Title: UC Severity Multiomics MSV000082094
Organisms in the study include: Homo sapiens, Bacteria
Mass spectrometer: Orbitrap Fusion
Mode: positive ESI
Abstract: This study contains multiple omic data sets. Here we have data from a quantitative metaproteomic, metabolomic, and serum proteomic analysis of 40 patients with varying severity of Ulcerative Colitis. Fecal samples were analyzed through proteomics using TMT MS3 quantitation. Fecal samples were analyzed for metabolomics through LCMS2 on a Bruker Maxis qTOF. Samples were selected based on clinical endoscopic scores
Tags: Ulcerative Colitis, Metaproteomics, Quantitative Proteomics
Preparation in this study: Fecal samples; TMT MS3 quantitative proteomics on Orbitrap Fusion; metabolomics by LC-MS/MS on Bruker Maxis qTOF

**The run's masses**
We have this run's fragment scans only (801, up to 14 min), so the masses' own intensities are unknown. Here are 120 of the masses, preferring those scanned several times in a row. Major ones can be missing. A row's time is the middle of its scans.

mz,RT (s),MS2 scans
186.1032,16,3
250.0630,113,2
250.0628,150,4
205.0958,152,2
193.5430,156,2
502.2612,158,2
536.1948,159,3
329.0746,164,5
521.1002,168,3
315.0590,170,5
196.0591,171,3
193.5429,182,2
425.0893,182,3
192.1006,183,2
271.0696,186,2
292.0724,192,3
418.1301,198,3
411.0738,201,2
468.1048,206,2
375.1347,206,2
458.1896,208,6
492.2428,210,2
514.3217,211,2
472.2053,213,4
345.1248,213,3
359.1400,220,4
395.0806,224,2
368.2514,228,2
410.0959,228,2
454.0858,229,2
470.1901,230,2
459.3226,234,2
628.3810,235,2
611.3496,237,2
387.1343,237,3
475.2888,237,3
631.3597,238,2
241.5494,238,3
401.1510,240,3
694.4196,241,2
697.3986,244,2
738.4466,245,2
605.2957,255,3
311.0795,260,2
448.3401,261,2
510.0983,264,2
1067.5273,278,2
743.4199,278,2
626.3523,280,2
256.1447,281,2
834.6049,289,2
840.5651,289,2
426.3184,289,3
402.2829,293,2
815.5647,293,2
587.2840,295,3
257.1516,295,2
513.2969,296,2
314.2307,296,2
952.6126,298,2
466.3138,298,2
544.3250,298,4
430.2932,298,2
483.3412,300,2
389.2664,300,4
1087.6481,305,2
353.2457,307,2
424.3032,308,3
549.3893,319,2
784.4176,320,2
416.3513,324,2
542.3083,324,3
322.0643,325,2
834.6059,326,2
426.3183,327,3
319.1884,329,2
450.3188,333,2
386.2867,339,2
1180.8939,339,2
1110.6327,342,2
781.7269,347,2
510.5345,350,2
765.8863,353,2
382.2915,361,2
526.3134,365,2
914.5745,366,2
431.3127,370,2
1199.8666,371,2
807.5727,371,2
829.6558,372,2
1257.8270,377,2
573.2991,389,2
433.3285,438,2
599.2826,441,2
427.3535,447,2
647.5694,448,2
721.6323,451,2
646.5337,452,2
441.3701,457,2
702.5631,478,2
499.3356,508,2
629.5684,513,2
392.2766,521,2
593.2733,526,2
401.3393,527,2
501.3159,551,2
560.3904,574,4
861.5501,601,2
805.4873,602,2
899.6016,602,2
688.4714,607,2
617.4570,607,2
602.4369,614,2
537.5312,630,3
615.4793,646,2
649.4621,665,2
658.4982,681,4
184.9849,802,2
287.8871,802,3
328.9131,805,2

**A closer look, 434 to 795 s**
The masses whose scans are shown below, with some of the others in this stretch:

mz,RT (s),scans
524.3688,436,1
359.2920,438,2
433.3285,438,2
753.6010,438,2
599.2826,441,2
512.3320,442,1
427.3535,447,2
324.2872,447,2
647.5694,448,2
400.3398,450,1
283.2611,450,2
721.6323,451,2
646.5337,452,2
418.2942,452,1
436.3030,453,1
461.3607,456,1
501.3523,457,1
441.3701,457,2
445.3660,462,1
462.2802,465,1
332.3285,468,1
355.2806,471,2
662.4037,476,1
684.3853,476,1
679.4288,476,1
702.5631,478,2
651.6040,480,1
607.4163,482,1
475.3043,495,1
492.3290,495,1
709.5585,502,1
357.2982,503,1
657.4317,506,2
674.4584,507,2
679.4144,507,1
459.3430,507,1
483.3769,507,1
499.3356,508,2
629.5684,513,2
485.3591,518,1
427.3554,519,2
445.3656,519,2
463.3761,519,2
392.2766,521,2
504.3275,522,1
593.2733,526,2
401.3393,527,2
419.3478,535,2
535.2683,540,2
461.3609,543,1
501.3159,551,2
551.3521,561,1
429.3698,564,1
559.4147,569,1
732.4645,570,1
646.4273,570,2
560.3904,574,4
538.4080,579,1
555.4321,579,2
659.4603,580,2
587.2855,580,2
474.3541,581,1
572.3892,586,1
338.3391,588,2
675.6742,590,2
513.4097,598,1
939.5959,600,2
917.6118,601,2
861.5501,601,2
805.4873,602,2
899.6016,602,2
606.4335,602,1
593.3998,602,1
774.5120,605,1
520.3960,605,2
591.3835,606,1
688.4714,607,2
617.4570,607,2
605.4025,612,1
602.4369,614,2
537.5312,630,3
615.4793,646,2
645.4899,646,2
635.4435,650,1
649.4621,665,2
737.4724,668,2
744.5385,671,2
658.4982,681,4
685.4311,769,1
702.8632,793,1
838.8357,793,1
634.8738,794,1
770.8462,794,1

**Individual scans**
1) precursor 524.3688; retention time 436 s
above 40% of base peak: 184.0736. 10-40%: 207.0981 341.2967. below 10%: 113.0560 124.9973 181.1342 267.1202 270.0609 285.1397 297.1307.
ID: Composition C26H55NO7P+; not identified further. (p = 0.99) Likely class: Glycerophospholipids.

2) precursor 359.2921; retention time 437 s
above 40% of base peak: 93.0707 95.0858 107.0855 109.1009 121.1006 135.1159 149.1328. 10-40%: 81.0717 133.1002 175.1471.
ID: Composition C24H39O2+; not identified further. (p = 1.00). Likely class: Steroids and steroid derivatives.
Assigned peaks:
93.0707 = C7H9+
95.0858 = C7H11+
107.0855 = C8H11+
109.1009 = C8H13+
121.1006 = C9H13+
133.1002 = C10H13+
135.1159 = C10H15+
149.1328 = C11H17+
175.1471 = C13H19+

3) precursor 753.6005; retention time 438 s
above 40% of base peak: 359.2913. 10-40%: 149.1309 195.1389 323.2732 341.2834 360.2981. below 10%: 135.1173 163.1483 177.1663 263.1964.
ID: Composition C48H81O6+; not identified further. (p = 1.00). Likely class: Steroids and steroid derivatives.
Assigned peaks:
135.1173 = C10H15+
149.1309 = C11H17+
163.1483 = C12H19+
323.2732 = C24H35+
341.2834 = C24H37O+
359.2913 = C24H39O2+

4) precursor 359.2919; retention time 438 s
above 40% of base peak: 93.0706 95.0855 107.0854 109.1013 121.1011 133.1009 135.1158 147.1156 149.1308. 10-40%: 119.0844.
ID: Composition C24H39O2+; not identified further. (p = 1.00). Likely class: Steroids and steroid derivatives.
Assigned peaks:
93.0706 = C7H9+
95.0855 = C7H11+
107.0854 = C8H11+
109.1013 = C8H13+
119.0844 = C9H11+
121.1011 = C9H13+
133.1009 = C10H13+
135.1158 = C10H15+
147.1156 = C11H15+
149.1308 = C11H17+

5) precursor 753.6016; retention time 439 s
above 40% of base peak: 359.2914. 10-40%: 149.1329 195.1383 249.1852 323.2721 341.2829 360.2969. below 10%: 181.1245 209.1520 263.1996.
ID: Composition C48H81O6+; not identified further. (p = 1.00). Likely class: Steroids and steroid derivatives.
Assigned peaks:
149.1329 = C11H17+
195.1383 = C12H19O2+
209.1520 = C13H21O2+
249.1852 = C16H25O2+
263.1996 = C17H27O2+
323.2721 = C24H35+
341.2829 = C24H37O+
359.2914 = C24H39O2+

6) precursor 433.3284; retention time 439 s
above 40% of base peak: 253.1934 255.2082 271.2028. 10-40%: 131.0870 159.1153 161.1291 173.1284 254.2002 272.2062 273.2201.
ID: Ion C27H45O4+, likely [M+H]+ of C27H44O4; structure open. (p = 0.81).
Assigned peaks:
159.1153 = C12H15+
255.2082 = C19H27+
271.2028 = C19H27O+
273.2201 = C19H29O+

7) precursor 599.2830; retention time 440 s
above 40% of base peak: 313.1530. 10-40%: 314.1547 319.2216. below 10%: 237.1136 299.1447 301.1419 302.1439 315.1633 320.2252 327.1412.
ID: Ion C34H39N4O6+, likely [M+H]+ of C34H38N4O6; structure open. (p = 0.92). Likely class: Tetrapyrroles and derivatives.
Possible structures for C34H38N4O6 [M+H]+ (probability):
C=CC1=C(C)C(=Cc2[nH]c(Cc3[nH]c(C=C4NC(=O)C(C)=C4C=C)c(C)c3CCC(=O)O)c(CCC(=O)OC)c2C)NC1=O (0.08)
C=CC1=C(C)C(=O)NC1=Cc1[nH]c(C(C)c2[nH]c(C=C3NC(=O)C(C)=C3C=C)c(C)c2CCC(=O)O)c(CCC(=O)O)c1C (0.07)
C=CC1=C(C)C(=O)NC1=Cc1[nH]c(Cc2[nH]c(C=C3NC(=O)C(C)=C3C=C)c(C)c2CCC(=O)OC)c(CCC(=O)O)c1C (0.05)
C=CC1=C(C)C(=Cc2[nH]c(Cc3[nH]c(C=C4NC(=O)C(C)=C4C=C)c(C)c3CCC(=O)OC)c(CCC(=O)O)c2C)NC1=O (0.04)
C=CC1=C(C)C(=Cc2[nH]c(C(C)c3[nH]c(C=C4NC(=O)C(C)=C4C=C)c(C)c3CCC(=O)O)c(CCC(=O)O)c2C)NC1=O (in silico) (0.03)
none of these (0.73)
Assigned peaks:
313.1530 = C18H21N2O3+

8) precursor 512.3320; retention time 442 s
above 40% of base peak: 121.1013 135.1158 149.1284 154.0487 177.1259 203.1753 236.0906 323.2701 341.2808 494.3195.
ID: Tentative composition C31H46NO5+. A better scan would help confirm this. (p = 0.77).
Assigned peaks:
121.1013 = C9H13+
135.1158 = C10H15+
154.0487 = C7H8NO3+
177.1259 = C12H17O+
236.0906 = C12H14NO4+
323.2701 = C24H35+
341.2808 = C24H37O+

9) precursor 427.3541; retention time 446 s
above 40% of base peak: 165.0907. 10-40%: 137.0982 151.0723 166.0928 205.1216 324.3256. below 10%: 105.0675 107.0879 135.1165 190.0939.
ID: Ion C29H47O2+, likely [M+H]+ of C29H46O2; structure open. (p = 0.77). Likely class: Prenol lipids.
Assigned peaks:
135.1165 = C10H15+
165.0907 = C10H13O2+
205.1216 = C13H17O2+

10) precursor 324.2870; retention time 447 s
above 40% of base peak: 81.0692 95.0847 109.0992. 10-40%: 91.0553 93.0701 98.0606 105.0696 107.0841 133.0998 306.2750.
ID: Composition C20H38NO2+; not identified further. (p = 1.00).
Assigned peaks:
81.0692 = C6H9+
93.0701 = C7H9+
95.0847 = C7H11+
98.0606 = C5H8NO+
105.0696 = C8H9+
107.0841 = C8H11+
133.0998 = C10H13+
306.2750 = C20H36NO+ (H2O lost)

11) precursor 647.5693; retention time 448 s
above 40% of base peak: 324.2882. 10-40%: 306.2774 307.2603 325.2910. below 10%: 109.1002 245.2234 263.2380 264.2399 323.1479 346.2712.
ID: Tentative composition C40H75N2O4+. (p = 0.62).
Assigned peaks:
109.1002 = C8H13+
245.2234 = C18H29+
306.2774 = C20H36NO+
324.2882 = C20H38NO2+
346.2712 = C22H36NO2+

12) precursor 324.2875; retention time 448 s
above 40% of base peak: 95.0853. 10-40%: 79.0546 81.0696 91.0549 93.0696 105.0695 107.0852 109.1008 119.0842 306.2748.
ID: Composition C20H38NO2+; not identified further. (p = 1.00).
Assigned peaks:
79.0546 = C6H7+
81.0696 = C6H9+
91.0549 = C7H7+
93.0696 = C7H9+
95.0853 = C7H11+
105.0695 = C8H9+
107.0852 = C8H11+
109.1008 = C8H13+
119.0842 = C9H11+

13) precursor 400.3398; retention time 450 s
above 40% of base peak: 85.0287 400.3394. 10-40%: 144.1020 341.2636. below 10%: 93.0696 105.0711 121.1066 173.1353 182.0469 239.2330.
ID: Lipid: CAR 16:0 (C23H45NO4, [M+H]+).
Assigned peaks:
85.0287 = C4H5O2+
93.0696 = C7H9+
144.1020 = C7H14NO2+
400.3394 = precursor

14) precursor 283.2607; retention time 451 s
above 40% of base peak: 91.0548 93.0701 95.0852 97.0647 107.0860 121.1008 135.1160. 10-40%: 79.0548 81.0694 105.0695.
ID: Ion C18H35O2+, likely [M+H]+ of C18H34O2; structure open. (p = 0.85).
Assigned peaks:
79.0548 = C6H7+
81.0694 = C6H9+
91.0548 = C7H7+
93.0701 = C7H9+
95.0852 = C7H11+
97.0647 = C6H9O+
105.0695 = C8H9+
107.0860 = C8H11+
121.1008 = C9H13+
135.1160 = C10H15+

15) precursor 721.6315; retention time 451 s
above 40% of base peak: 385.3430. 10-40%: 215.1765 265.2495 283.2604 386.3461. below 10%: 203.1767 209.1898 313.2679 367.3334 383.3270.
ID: Tentative composition C45H85O6+. A better scan would help confirm this. (p = 0.78).
Assigned peaks:
203.1767 = C15H23+
209.1898 = C14H25O+
215.1765 = C16H23+
265.2495 = C18H33O+
283.2604 = C18H35O2+
367.3334 = C27H43+
383.3270 = C27H43O+
385.3430 = C27H45O+

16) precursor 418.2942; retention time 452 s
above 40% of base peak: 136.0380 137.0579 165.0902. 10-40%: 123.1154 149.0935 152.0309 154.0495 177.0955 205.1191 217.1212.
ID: Tentative composition C25H40NO4+. (p = 0.84).
Assigned peaks:
123.1154 = C9H15+
136.0380 = C7H6NO2+
137.0579 = C8H9O2+
154.0495 = C7H8NO3+
165.0902 = C10H13O2+
217.1212 = C14H17O2+

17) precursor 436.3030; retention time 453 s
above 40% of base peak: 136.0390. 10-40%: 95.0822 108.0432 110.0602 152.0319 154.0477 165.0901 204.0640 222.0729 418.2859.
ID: Tentative composition C25H42NO5+. (p = 0.85).
Assigned peaks:
108.0432 = C6H6NO+
110.0602 = C6H8NO+
136.0390 = C7H6NO2+
154.0477 = C7H8NO3+
165.0901 = C10H13O2+
204.0640 = C11H10NO3+

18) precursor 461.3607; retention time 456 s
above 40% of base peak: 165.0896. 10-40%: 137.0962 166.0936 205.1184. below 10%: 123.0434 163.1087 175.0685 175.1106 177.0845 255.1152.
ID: Ion C29H49O4+, likely [M+H]+ of C29H48O4; structure open. (p = 0.72). Likely class: Prenol lipids.
Possible structures for C29H48O4 [M+H]+ (probability):
13'-carboxy-alpha-tocopherol, Cc1c(C)c2c(c(C)c1O)CCC(C)(CCCC(C)CCCC(C)CCCC(C)C(=O)O)O2 (0.44)
none of these (0.56)
Assigned peaks:
123.0434 = C7H7O2+
137.0962 = C9H13O+
165.0896 = C10H13O2+
175.1106 = C12H15O+

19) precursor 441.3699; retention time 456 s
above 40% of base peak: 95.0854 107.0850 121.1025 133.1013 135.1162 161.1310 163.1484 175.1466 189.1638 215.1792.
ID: Neutral formula C30H48O2 ([M+H]+); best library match Soyaspongenol C, SMILES C1CC2(C)C=CC(C)(C)CC2C2=CCC3C4(C)CCC(O)C(C)(CO)C4CCC3(C)C12C. Isomers are not excluded. Class: Prenol lipids.
Assigned peaks:
95.0854 = C7H11+
107.0850 = C8H11+
133.1013 = C10H13+
135.1162 = C10H15+
161.1310 = C12H17+
163.1484 = C12H19+
175.1466 = C13H19+
189.1638 = C14H21+
215.1792 = C16H23+

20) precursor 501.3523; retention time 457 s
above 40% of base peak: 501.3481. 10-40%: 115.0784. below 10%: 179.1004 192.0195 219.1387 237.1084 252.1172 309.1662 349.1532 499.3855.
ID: Composition C29H50NaO5+; not identified further. This ion alone may not settle the call.

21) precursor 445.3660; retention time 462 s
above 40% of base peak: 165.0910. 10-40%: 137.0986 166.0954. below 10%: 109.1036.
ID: Ion C29H49O3+, likely [M+H]+ of C29H48O3; structure open. A better scan would help confirm this. (p = 0.70).
Assigned peaks:
165.0910 = C10H13O2+

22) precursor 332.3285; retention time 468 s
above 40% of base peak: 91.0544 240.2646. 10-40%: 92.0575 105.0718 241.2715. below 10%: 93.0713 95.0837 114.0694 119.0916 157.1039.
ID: Composition C23H42N+; not identified further. A better scan would help confirm this. Some main peaks are unassigned, so the spectrum may be mixed.

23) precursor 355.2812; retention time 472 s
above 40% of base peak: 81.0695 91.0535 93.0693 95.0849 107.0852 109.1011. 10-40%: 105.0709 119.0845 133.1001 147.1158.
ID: Ion C21H39O4+, likely [M+H]+ of C21H38O4; structure open. (p = 0.98). Likely class: Fatty Acyls.
Assigned peaks:
81.0695 = C6H9+
91.0535 = C7H7+
93.0693 = C7H9+
95.0849 = C7H11+
107.0852 = C8H11+
109.1011 = C8H13+
119.0845 = C9H11+
133.1001 = C10H13+
147.1158 = C11H15+

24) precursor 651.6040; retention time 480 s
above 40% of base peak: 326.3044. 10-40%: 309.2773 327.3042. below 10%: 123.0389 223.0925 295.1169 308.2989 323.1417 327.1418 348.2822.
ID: Possibly a dimer of the ion at 326.3044.

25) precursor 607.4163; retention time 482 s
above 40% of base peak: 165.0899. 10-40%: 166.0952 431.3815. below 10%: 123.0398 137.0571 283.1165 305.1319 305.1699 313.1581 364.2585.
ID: Tentative composition C35H59O8+. (p = 0.79). Likely class: Prenol lipids.
Assigned peaks:
165.0899 = C10H13O2+
283.1165 = C14H19O6+
313.1581 = C23H21O+

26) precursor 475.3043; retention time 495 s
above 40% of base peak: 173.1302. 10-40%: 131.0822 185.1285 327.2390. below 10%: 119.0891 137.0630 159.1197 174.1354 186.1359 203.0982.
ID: Tentative composition C28H43O6+. A better scan would help confirm this. (p = 0.77).
Possible structures for C28H42O6 [M+H]+ (probability):
C=C1CC23CC1CCC2C1(C)CCC(OC(=O)CC)C(C)(COC(C)=O)C1CC3OC(=O)CC (0.15)
none of these (0.85)
Assigned peaks:
173.1302 = C13H17+

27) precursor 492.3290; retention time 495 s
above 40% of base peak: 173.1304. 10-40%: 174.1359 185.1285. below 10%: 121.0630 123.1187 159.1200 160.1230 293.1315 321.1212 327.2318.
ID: Tentative composition C28H46NO6+. (p = 0.74).
Assigned peaks:
121.0630 = C8H9O+
173.1304 = C13H17+
327.2318 = C22H31O2+

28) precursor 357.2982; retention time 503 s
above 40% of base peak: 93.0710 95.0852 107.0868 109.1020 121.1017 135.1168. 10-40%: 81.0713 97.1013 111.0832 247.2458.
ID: Ion C21H41O4+, likely [M+H]+ of C21H40O4; structure open. (p = 0.98). Likely class: Glycerolipids.
Assigned peaks:
95.0852 = C7H11+
97.1013 = C7H13+
109.1020 = C8H13+
121.1017 = C9H13+
135.1168 = C10H15+

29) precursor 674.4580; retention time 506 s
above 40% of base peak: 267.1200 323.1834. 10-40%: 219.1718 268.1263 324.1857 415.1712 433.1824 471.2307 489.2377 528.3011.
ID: Likely CC(C)(C)c1cc(CCC(=O)OCC(CO)(CO)COC(=O)CCc2cc(C(C)(C)C)c(O)c(C(C)(C)C)c2)cc(C(C)(C)C)c1O (C39H60O8, [M+NH4]+). (p = 0.75).
Possible structures for C39H60O8 [M+NH4]+ (probability):
CC(C)(C)c1cc(CCC(=O)OCC(CO)(CO)COC(=O)CCc2cc(C(C)(C)C)c(O)c(C(C)(C)C)c2)cc(C(C)(C)C)c1O (0.75)
none of these (0.25)
Assigned peaks:
219.1718 = C15H23O+
267.1200 = C14H19O5+
323.1834 = C18H27O5+
433.1824 = C23H29O8+

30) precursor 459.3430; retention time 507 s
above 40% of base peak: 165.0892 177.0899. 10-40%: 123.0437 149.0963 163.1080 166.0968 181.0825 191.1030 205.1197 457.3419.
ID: Tentative composition C29H47O4+. (p = 0.80). Likely class: Prenol lipids.
Assigned peaks:
123.0437 = C7H7O2+
149.0963 = C10H13O+
165.0892 = C10H13O2+
177.0899 = C11H13O2+
205.1197 = C13H17O2+

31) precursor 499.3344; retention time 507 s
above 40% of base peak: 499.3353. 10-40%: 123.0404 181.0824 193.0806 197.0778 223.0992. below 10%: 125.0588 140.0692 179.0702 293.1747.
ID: No annotation.

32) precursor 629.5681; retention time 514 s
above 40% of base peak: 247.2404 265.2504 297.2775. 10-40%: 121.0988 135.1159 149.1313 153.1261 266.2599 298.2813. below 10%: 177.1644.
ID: Composition C38H77O6+; not identified further. (p = 0.99). Likely class: Fatty Acyls.
Assigned peaks:
135.1159 = C10H15+
149.1313 = C11H17+
153.1261 = C10H17O+
177.1644 = C13H21+
247.2404 = C18H31+
265.2504 = C18H33O+
297.2775 = C19H37O2+

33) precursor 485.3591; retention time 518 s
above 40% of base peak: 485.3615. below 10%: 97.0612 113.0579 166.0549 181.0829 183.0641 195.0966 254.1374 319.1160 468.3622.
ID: Ion C29H50NaO4+, likely [M+Na]+ of C29H50O4; structure open. (p = 0.91). Likely class: Prenol lipids. This ion alone may not settle the call.
Assigned peaks:
97.0612 = C4H10NaO+
181.0829 = C8H14NaO3+
183.0641 = C9H11O4+
195.0966 = C9H16NaO3+
485.3615 = precursor

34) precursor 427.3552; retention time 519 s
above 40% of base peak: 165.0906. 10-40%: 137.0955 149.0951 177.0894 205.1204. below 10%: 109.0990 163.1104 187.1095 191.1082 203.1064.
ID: Composition C29H47O2+; not identified further. (p = 0.94). Likely class: Prenol lipids.
Possible structures for C29H46O2 [M+H]+ (probability):
CC(C)=CCCC(C)=CCCC(C)CCCC1(C)CCc2c(C)c(O)c(C)c(C)c2O1 (0.48)
none of these (0.52)
Assigned peaks:
137.0955 = C9H13O+
149.0951 = C10H13O+
163.1104 = C11H15O+
165.0906 = C10H13O2+
177.0894 = C11H13O2+
187.1095 = C13H15O+
203.1064 = C13H15O2+
205.1204 = C13H17O2+

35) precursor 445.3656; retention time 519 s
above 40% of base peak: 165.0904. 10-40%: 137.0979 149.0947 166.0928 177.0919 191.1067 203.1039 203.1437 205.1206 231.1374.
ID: Composition C29H49O3+; not identified further. (p = 1.00). Likely class: Prenol lipids.
Assigned peaks:
149.0947 = C10H13O+
165.0904 = C10H13O2+
191.1067 = C12H15O2+
203.1437 = C14H19O+
205.1206 = C13H17O2+
231.1374 = C15H19O2+

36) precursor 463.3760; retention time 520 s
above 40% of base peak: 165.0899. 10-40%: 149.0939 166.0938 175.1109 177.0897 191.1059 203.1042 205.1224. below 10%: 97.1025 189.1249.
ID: Appears at about the same time as scan 33, and the two masses fit one molecule, C29H50O4, as [M+Na]+ there and [M+H]+ here. So this ion is probably C29H51O4+.
Possible structures for C29H50O4 [M+H]+ (probability):
Cc1c(C)c2c(c(C)c1O)CCC(C)(CCCC(C)CCCC(C)(O)CCCC(C)(C)O)O2 (0.22)
Cc1c(C)c2c(c(C)c1O)CCC(C)(CCCC(C)CC(O)CC(C)CCCC(C)(C)O)O2 (0.05)
CC1=C(C)C(=O)C(CCC(C)(O)CCCC(C)CCCC(C)CCCC(C)CO)=C(C)C1=O (0.04)
none of these (0.69)
Assigned peaks:
165.0899 = C10H13O2+
175.1109 = C12H15O+
177.0897 = C11H13O2+
189.1249 = C13H17O+
191.1059 = C12H15O2+
203.1042 = C13H15O2+
205.1224 = C13H17O2+

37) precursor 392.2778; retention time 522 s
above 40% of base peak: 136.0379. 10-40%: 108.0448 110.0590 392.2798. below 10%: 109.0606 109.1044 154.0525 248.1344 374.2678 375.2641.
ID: Likely 5-(hexadecanoylamino)-2-hydroxybenzoic acid, CCCCCCCCCCCCCCCC(=O)Nc1ccc(O)c(C(=O)O)c1 or a close isomer (C23H37NO4, [M+H]+). (p = 0.72). Likely class: Benzene and substituted derivatives.
Assigned peaks:
108.0448 = C6H6NO+
110.0590 = C6H8NO+
136.0379 = C7H6NO2+
374.2678 = C23H36NO3+ (H2O lost)
392.2798 = precursor

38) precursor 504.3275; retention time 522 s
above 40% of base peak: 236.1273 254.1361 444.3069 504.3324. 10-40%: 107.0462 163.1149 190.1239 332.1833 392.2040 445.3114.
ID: Precursor loses C2H4O2 to 444.3069.

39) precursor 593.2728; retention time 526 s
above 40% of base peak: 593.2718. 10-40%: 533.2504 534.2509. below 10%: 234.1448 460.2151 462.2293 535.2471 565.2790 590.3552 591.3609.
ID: Precursor loses CO to 565.2790, C2H4O2 to 533.2504.

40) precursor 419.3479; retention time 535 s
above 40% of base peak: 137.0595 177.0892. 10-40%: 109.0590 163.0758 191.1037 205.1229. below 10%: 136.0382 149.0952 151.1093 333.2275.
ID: Ion C27H47O3+, likely [M+H]+ of C27H46O3; structure open. (p = 0.89). Likely class: Prenol lipids.
Possible structures for C27H46O3 [M+H]+ (probability):
Cc1cc(O)cc2c1OC(C)(CCCC(C)CCCC(C)CCCC(C)CO)CC2 (0.49)
none of these (0.51)
Assigned peaks:
137.0595 = C8H9O2+
149.0952 = C10H13O+
163.0758 = C10H11O2+
177.0892 = C11H13O2+
205.1229 = C13H17O2+

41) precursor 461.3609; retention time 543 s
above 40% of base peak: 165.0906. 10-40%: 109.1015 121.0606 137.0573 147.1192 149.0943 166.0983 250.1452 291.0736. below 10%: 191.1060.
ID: Ion C29H49O4+, likely [M+H]+ of C29H48O4; structure open. (p = 0.79). Likely class: Prenol lipids.
Possible structures for C29H48O4 [M+H]+ (probability):
13'-carboxy-alpha-tocopherol, Cc1c(C)c2c(c(C)c1O)CCC(C)(CCCC(C)CCCC(C)CCCC(C)C(=O)O)O2 (0.40)
none of these (0.60)
Assigned peaks:
109.1015 = C8H13+
149.0943 = C10H13O+
165.0906 = C10H13O2+
191.1060 = C12H15O2+

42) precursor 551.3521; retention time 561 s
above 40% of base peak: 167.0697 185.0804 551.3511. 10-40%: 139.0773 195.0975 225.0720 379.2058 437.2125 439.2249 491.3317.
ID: Ion C29H52NaO8+, likely [M+Na]+ of C29H52O8; structure open. (p = 0.78).
Assigned peaks:
167.0697 = C9H11O3+
185.0804 = C9H13O4+
195.0975 = C9H16NaO3+
225.0720 = C9H14NaO5+
379.2058 = C19H32NaO6+
437.2125 = C21H34NaO8+
439.2249 = C21H36NaO8+
491.3317 = C27H48NaO6+ (C2H4O2 lost)
551.3511 = precursor

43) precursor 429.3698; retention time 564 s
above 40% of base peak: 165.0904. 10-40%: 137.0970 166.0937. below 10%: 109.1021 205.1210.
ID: Ion C29H49O2+, likely [M+H]+ of C29H48O2; structure open. (p = 0.85). Likely class: Prenol lipids.
Possible structures for C29H48O2 [M+H]+ (probability):
Cc1c(C)c2c(c(C)c1O)CCC(C)(C=CCC(C)CCCC(C)CCCC(C)C)O2 (0.19)
Cc1c(C)c2c(c(C)c1O)CCC(C)(CCCC(C)CCCC(C)CCC1CC1C)O2 (0.05)
C=C(C)C(CCC(C)CCCC(C)C)CCC1(C)CCc2c(C)c(O)c(C)c(C)c2O1 (0.04)
CCCCCCCCCCCCCC=CCC1(C)CCc2c(C)c(O)c(C)c(C)c2O1 (0.03)
none of these (0.69)
Assigned peaks:
165.0904 = C10H13O2+
205.1210 = C13H17O2+

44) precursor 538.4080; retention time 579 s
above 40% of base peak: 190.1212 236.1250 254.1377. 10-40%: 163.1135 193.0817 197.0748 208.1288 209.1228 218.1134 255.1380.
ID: Tentative composition C31H56NO6+. (p = 0.85).
Possible structures for C31H55NO6 [M+H]+ (probability):
Malyngamide E, CCCCCCCC(C)CC(CC=CCCC(=O)NC(COC)C(O)C1=CC(C)C(O)C(C)(C)C1=O)OC (0.16)
CCCCCCCC(C)CC(CC=CCCC(=O)NCC(O)(COC)C1=CC(C)C(O)C(C)(C)C1=O)OC (0.05)
none of these (0.79)
Assigned peaks:
190.1212 = C12H16NO+
254.1377 = C13H20NO4+
255.1380 = C17H19O2+

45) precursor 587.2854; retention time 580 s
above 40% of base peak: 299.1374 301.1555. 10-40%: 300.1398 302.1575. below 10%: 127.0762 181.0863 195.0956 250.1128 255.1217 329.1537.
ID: Tentative composition C33H39N4O6+. (p = 0.73).
Possible structures for C33H38N4O6 [M+H]+ (probability):
C=CC1=C(C)C(=O)NC1=Cc1[nH]c(Cc2[nH]c(CC3=NC(=O)C(CC)=C3C)c(C)c2CCC(=O)O)c(CCC(=O)O)c1C (0.42)
none of these (0.58)
Assigned peaks:
181.0863 = C10H13O3+
299.1374 = C17H19N2O3+

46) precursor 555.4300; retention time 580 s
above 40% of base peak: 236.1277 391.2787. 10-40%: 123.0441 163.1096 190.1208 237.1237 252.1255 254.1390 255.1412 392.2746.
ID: Tentative composition C31H59N2O6+. This ion alone may not settle the call. (p = 0.57).
Assigned peaks:
123.0441 = C7H7O2+
163.1096 = C11H15O+
190.1208 = C12H16NO+
236.1277 = C13H18NO3+
237.1237 = C12H17N2O3+
254.1390 = C13H20NO4+
391.2787 = C19H39N2O6+

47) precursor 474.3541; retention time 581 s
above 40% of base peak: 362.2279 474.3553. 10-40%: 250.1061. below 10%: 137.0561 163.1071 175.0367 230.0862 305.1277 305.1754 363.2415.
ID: Tentative composition C29H48NO4+. (p = 0.56).
Assigned peaks:
175.0367 = C10H7O3+
250.1061 = C13H16NO4+
305.1754 = C18H25O4+
362.2279 = C21H32NO4+
474.3553 = precursor

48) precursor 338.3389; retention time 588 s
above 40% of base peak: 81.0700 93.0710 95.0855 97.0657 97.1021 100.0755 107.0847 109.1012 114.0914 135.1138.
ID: Level 3: C22H43NO | [M+H]+ | FA 22:1 amide or isomer. Belongs to fatty acid amide.
Assigned peaks:
81.0700 = C6H9+
95.0855 = C7H11+
97.0657 = C6H9O+
97.1021 = C7H13+
100.0755 = C5H10NO+
107.0847 = C8H11+
109.1012 = C8H13+
114.0914 = C6H12NO+

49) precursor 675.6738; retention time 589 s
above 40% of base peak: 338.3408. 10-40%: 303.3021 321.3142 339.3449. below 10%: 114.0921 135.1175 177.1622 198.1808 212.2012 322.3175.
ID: Elutes with scan 48, and the two masses fit one molecule, C22H43NO, as [M+H]+ there and [2M+H]+ here. The ion is then C44H87N2O2+.
Assigned peaks:
114.0921 = C6H12NO+
135.1175 = C10H15+
177.1622 = C13H21+
212.2012 = C13H26NO+
303.3021 = C22H39+
321.3142 = C22H41O+
338.3408 = C22H44NO+

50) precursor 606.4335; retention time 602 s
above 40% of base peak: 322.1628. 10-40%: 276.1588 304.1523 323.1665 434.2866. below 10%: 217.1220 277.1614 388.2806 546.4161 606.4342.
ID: Tentative formulas, best first: C35H60NO7+, score 0.48.

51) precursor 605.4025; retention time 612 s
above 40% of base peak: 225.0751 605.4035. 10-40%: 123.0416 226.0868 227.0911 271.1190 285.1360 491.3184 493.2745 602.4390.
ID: Unknown.

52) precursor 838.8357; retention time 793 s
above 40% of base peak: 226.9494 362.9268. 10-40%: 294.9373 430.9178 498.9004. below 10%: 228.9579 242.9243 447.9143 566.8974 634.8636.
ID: Likely salt cluster ion. (p = 0.89)

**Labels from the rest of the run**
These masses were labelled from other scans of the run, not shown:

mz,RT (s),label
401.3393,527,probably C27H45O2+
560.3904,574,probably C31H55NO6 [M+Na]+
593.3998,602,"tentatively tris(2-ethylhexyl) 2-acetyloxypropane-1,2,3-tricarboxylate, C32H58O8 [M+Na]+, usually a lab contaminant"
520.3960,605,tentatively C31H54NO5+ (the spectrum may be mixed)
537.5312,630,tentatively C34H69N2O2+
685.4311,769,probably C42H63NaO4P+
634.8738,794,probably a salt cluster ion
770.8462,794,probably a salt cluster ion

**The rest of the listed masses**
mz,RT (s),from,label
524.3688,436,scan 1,C26H55NO7P+
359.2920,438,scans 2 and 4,C24H39O2+
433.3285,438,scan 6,probably C27H44O4 [M+H]+
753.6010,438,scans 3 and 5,C48H81O6+
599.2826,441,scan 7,probably C34H38N4O6 [M+H]+
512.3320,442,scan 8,tentatively C31H46NO5+
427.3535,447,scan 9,probably C29H46O2 [M+H]+
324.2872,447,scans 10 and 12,C20H38NO2+
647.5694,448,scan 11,tentatively C40H75N2O4+
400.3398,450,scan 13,"CAR 16:0, C23H45NO4 [M+H]+"
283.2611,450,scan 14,probably C18H34O2 [M+H]+
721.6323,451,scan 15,tentatively C45H85O6+
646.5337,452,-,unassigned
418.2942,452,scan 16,tentatively C25H40NO4+
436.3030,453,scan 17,tentatively C25H42NO5+
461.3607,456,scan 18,probably C29H48O4 [M+H]+
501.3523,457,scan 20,probably C29H50NaO5+
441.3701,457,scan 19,"putatively Soyaspongenol C, C30H48O2 [M+H]+"
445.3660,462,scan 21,probably C29H48O3 [M+H]+
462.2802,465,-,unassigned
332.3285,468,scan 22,probably C23H42N+ (the spectrum may be mixed)
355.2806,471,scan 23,probably C21H38O4 [M+H]+
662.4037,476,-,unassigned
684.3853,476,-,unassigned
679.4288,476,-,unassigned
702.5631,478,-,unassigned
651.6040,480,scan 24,unassigned
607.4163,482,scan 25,tentatively C35H59O8+
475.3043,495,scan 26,tentatively C28H43O6+
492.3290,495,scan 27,tentatively C28H46NO6+
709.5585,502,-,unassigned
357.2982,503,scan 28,probably C21H40O4 [M+H]+
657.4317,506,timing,"probably [M+H]+ of the molecule that gives 674.4584 (C39H60O8), usually a lab contaminant"
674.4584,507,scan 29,"likely CC(C)(C)c1cc(CCC(=O)OCC(CO)(CO)COC(=O)CCc2cc(C(C)(C)C)c(O)c(C(C)(C)C)c2)cc(C(C)(C)C)c1O, C39H60O8 [M+NH4]+, usually a lab contaminant"
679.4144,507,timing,"probably [M+Na]+ of the molecule that gives 674.4584 (C39H60O8), usually a lab contaminant"
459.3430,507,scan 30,tentatively C29H47O4+
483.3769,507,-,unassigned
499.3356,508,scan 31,unassigned
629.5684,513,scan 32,C38H77O6+
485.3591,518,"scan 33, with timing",probably [M+Na]+ of the molecule that gives 463.3761 (C29H50O4)
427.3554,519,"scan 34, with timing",probably [M+H-2H2O]+ of the molecule that gives 463.3761 (C29H50O4)
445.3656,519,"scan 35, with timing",probably [M+H-H2O]+ of the molecule that gives 463.3761 (C29H50O4)
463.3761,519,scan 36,probably C29H50O4 [M+H]+
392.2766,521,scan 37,"likely 5-(hexadecanoylamino)-2-hydroxybenzoic acid or an isomer, C23H37NO4 [M+H]+"
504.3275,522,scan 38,unassigned
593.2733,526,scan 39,unassigned
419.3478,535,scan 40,probably C27H46O3 [M+H]+
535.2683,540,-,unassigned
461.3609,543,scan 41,probably C29H48O4 [M+H]+
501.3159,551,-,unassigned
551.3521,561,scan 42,probably C29H52O8 [M+Na]+
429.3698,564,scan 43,probably C29H48O2 [M+H]+
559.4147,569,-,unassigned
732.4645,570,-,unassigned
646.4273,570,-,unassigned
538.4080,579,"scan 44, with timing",probably [M+H]+ of the molecule that gives 560.3904 (C31H55NO6)
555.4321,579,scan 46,tentatively C31H59N2O6+
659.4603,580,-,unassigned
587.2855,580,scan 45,tentatively C33H39N4O6+
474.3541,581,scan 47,tentatively C29H48NO4+
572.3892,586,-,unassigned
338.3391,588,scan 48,"tentatively FA 22:1 amide or an isomer, C22H43NO [M+H]+, usually a lab contaminant"
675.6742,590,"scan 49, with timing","probably [2M+H]+ of the molecule that gives 338.3391 (tentatively FA 22:1 amide or an isomer), usually a lab contaminant"
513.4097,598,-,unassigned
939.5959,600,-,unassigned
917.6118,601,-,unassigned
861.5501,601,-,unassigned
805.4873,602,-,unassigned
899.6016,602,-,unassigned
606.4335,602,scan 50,unassigned
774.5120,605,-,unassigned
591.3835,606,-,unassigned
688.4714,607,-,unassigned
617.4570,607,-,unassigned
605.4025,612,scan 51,unassigned
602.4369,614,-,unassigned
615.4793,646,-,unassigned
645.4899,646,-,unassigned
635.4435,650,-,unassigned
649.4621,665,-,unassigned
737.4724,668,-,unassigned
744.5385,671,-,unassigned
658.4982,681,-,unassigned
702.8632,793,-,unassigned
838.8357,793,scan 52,probably a salt cluster ion

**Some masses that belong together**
- At 507 s, 3 masses probably come from one molecule, likely CC(C)(C)c1cc(CCC(=O)OCC(CO)(CO)COC(=O)CCc2cc(C(C)(C)C)c(O)c(C(C)(C)C)c2)cc(C(C)(C)C)c1O (C39H60O8), usually a lab contaminant: 674.4584 [M+NH4]+, 657.4317 [M+H]+ and 679.4144 [M+Na]+.
- At 519 s, 4 masses probably come from one molecule, C29H50O4: 463.3761 [M+H]+, 485.3591 [M+Na]+, 445.3656 [M+H-H2O]+ and 427.3554 [M+H-2H2O]+.
- At 574 s, 2 masses probably come from one molecule, C31H55NO6: 560.3904 [M+Na]+ and 538.4080 [M+H]+.
- At 588 s, 2 masses probably come from one molecule, tentatively FA 22:1 amide or an isomer (C22H43NO), usually a lab contaminant: 338.3391 [M+H]+ and 675.6742 [2M+H]+.